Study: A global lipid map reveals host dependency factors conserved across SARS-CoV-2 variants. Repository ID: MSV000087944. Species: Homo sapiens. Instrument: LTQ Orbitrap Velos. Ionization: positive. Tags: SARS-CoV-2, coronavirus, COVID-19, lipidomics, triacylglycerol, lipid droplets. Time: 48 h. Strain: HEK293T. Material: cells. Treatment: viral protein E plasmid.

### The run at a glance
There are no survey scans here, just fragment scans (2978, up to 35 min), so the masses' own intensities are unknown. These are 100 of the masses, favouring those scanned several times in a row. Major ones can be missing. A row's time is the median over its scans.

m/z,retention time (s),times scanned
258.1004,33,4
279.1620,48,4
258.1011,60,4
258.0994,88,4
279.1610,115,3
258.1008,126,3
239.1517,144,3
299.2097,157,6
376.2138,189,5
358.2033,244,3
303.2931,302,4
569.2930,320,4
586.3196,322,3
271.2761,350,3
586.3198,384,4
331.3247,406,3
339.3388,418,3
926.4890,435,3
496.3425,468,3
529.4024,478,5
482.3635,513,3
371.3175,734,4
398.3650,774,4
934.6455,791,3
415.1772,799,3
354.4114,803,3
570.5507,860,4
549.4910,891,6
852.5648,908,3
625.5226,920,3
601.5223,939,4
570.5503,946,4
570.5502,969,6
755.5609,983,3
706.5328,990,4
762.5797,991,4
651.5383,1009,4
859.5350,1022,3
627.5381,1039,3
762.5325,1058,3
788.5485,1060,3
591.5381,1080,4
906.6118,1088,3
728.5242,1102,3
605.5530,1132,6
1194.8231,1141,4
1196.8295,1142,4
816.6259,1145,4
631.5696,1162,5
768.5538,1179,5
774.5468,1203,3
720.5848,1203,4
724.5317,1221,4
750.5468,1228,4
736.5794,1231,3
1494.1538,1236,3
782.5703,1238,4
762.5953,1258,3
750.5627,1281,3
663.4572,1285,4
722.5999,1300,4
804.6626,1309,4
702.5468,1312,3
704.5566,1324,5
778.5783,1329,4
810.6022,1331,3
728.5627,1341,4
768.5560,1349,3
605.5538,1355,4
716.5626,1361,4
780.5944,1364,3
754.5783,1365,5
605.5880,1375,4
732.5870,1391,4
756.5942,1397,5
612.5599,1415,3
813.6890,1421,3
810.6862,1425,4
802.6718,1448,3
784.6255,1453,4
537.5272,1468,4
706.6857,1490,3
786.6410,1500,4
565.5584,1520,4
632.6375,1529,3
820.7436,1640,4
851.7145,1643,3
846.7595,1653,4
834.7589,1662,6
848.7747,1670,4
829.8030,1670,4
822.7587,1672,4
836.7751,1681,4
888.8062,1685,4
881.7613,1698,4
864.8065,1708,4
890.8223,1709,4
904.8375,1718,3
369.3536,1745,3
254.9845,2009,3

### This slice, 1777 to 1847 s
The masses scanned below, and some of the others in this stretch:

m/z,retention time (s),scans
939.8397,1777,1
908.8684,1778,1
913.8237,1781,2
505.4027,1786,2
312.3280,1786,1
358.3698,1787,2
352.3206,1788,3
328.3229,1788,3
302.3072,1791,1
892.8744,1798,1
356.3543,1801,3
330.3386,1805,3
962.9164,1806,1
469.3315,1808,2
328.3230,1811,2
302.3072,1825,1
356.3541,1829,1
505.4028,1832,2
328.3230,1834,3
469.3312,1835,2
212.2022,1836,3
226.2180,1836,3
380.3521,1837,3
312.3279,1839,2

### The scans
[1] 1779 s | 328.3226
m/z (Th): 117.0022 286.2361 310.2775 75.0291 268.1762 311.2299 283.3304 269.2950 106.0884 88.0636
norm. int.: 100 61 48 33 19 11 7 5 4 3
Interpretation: Ion formula probably C20H42NO2+. Much of the strong signal is not assigned to this ion.

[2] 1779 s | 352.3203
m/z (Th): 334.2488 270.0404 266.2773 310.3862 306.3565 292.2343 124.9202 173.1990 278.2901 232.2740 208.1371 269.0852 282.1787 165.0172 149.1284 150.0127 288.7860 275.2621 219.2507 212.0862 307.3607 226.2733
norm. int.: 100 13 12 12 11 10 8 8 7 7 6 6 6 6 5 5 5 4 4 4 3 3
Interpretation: Ion formula probably C20H43NNaO2+. Another ion of the same compound would help confirm this. Much of the strong signal is not assigned to this ion.

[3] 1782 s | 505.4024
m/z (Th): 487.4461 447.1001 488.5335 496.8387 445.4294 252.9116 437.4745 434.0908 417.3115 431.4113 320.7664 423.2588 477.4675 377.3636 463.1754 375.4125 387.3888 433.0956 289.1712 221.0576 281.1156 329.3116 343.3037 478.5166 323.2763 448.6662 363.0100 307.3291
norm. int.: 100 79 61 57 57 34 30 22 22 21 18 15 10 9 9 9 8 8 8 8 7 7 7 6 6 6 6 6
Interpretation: Ion formula probably C30H53N2O4+. This scan alone may not settle the call. Much of the strong signal is not assigned to this ion.

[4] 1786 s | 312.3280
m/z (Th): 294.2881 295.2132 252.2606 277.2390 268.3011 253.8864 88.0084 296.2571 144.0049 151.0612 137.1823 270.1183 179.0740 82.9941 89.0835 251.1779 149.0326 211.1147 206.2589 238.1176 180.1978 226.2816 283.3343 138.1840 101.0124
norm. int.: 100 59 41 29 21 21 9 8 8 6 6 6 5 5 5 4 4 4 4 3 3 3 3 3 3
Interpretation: Ion formula C20H42NO+; adduct and structure open. This scan alone may not settle the call. Much of the strong signal is not assigned to this ion.

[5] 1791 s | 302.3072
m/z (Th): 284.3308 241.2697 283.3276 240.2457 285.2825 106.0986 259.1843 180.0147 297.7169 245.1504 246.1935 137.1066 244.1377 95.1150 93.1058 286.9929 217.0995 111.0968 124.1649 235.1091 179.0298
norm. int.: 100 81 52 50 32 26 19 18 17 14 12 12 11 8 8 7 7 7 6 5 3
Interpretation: Ion formula C18H40NO2+; adduct and structure open. Much of the strong signal is not assigned to this ion.

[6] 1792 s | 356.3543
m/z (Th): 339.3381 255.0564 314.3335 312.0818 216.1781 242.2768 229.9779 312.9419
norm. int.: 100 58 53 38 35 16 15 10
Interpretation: Ion formula probably C22H46NO2+. Much of the strong signal is not assigned to this ion.

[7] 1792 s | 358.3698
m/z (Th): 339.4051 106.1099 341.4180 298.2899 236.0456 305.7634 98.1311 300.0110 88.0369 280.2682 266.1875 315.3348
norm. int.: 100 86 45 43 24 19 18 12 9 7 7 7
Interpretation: Ion formula C22H48NO2+; adduct and structure open.

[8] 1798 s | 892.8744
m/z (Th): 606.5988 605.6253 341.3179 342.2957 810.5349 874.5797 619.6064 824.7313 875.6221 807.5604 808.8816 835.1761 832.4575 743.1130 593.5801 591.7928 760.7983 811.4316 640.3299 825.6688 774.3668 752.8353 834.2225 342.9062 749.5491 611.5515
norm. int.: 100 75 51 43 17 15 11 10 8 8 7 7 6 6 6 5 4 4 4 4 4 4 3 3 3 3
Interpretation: Ion formula probably C57H114NO5+.
Annotated peaks:
- m/z 605.6253 C41H81O2+
- m/z 619.6064 C41H79O3+

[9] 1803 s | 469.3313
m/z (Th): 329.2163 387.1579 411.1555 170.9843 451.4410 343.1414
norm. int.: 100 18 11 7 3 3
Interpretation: Ion formula probably C28H46NaO4+. This scan alone may not settle the call. Much of the strong signal is not assigned to this ion.

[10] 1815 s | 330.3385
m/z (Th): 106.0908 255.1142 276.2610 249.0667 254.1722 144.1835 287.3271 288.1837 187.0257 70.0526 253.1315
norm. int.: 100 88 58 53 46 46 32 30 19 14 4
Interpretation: Ion formula probably C20H44NO2+. Much of the strong signal is not assigned to this ion.

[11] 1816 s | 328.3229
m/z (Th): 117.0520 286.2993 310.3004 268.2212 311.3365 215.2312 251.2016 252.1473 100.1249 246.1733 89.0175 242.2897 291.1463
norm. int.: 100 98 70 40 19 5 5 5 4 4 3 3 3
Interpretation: Ion formula probably C20H42NO2+. Much of the strong signal is not assigned to this ion.

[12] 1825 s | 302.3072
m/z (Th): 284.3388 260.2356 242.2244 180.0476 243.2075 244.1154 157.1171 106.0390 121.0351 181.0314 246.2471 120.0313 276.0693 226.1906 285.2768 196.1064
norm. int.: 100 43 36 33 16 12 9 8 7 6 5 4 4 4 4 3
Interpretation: Ion formula C18H40NO2+; adduct and structure open. Much of the strong signal is not assigned to this ion.

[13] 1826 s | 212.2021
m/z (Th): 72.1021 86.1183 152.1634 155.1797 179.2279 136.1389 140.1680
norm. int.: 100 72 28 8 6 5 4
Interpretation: Ion formula probably C13H26NO+. This scan alone may not settle the call. Much of the strong signal is not assigned to this ion.

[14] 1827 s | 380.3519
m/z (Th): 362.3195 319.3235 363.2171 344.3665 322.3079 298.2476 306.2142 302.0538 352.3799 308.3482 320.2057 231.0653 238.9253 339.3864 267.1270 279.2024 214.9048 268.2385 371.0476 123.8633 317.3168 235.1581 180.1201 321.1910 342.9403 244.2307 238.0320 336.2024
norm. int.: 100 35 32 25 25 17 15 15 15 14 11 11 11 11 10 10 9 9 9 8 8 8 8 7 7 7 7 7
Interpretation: Ion formula probably C22H47NNaO2+. Another ion of the same compound would help confirm this. Much of the strong signal is not assigned to this ion.

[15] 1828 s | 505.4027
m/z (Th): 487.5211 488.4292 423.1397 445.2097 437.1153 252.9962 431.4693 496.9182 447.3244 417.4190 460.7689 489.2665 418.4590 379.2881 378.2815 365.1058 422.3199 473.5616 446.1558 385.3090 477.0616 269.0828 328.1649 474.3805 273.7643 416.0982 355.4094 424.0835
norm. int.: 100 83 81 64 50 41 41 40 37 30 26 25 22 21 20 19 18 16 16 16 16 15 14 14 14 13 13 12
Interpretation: Ion formula probably C30H53N2O4+. This scan alone may not settle the call. Much of the strong signal is not assigned to this ion.

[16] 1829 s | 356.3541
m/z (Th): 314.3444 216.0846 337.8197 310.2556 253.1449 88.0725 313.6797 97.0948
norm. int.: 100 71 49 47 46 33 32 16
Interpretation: Ion formula C22H46NO2+; adduct and structure open.

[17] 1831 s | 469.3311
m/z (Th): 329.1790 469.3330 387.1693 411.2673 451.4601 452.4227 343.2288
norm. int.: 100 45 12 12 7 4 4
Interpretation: Ion formula probably C28H46NaO4+. This scan alone may not settle the call. Much of the strong signal is not assigned to this ion.

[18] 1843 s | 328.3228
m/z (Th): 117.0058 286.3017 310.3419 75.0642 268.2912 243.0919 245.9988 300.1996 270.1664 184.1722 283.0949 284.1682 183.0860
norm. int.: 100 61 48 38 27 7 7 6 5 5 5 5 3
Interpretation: Ion formula probably C20H42NO2+. Much of the strong signal is not assigned to this ion.

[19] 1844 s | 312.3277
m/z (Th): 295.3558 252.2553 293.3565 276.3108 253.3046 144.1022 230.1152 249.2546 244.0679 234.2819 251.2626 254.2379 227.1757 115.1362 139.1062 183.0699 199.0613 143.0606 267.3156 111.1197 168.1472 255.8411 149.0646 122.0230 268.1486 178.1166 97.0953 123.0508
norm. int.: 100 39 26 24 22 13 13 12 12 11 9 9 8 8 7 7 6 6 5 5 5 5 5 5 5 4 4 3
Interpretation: Ion formula probably C20H42NO+. This scan alone may not settle the call. Much of the strong signal is not assigned to this ion.

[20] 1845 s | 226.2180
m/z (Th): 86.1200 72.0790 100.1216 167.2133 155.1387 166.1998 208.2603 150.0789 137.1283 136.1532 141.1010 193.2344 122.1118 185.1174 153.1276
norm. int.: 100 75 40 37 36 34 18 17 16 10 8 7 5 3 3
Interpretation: Ion formula probably C14H28NO+. This scan alone may not settle the call. Much of the strong signal is not assigned to this ion.

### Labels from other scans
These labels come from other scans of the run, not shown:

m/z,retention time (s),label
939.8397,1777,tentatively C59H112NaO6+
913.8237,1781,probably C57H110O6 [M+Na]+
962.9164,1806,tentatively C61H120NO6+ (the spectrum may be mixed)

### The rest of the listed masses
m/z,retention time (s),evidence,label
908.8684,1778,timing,probably [M+NH4]+ of the molecule that gives 913.8237 (C57H110O6)
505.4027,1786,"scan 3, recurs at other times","tentatively C30H53N2O4+ (the spectrum may be mixed) (perhaps background, or a peak's tail)"
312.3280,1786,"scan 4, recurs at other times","probably C20H42NO+ (the spectrum may be mixed) (perhaps background, or a peak's tail)"
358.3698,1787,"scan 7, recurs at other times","probably C22H48NO2+ (perhaps background, or a peak's tail)"
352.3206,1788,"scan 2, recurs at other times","tentatively C20H43NNaO2+ (the spectrum may be mixed) (perhaps background, or a peak's tail)"
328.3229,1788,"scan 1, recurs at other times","tentatively C20H42NO2+ (the spectrum may be mixed) (perhaps background, or a peak's tail)"
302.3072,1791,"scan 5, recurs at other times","probably C18H40NO2+ (the spectrum may be mixed) (perhaps background, or a peak's tail)"
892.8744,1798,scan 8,tentatively C57H114NO5+
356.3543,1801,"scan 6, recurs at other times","tentatively C22H46NO2+ (the spectrum may be mixed) (perhaps background, or a peak's tail)"
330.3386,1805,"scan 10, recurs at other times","tentatively C20H44NO2+ (the spectrum may be mixed) (perhaps background, or a peak's tail)"
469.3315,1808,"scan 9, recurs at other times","tentatively C28H46NaO4+ (the spectrum may be mixed) (perhaps background, or a peak's tail)"
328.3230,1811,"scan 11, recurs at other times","tentatively C20H42NO2+ (the spectrum may be mixed) (perhaps background, or a peak's tail)"
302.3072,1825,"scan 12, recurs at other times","probably C18H40NO2+ (the spectrum may be mixed) (perhaps background, or a peak's tail)"
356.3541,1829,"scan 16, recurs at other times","probably C22H46NO2+ (perhaps background, or a peak's tail)"
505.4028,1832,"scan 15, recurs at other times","tentatively C30H53N2O4+ (the spectrum may be mixed) (perhaps background, or a peak's tail)"
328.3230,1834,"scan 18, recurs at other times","tentatively C20H42NO2+ (the spectrum may be mixed) (perhaps background, or a peak's tail)"
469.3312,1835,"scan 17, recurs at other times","tentatively C28H46NaO4+ (the spectrum may be mixed) (perhaps background, or a peak's tail)"
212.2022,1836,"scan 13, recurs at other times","tentatively C13H26NO+ (the spectrum may be mixed) (perhaps background, or a peak's tail)"
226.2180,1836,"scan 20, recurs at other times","tentatively C14H28NO+ (the spectrum may be mixed) (perhaps background, or a peak's tail)"
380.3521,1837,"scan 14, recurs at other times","tentatively C22H47NNaO2+ (the spectrum may be mixed) (perhaps background, or a peak's tail)"
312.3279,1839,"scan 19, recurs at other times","tentatively C20H42NO+ (the spectrum may be mixed) (perhaps background, or a peak's tail)"

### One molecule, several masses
- At 1781 s, 2 masses probably come from one molecule, C57H110O6: 913.8237 [M+Na]+ and 908.8684 [M+NH4]+.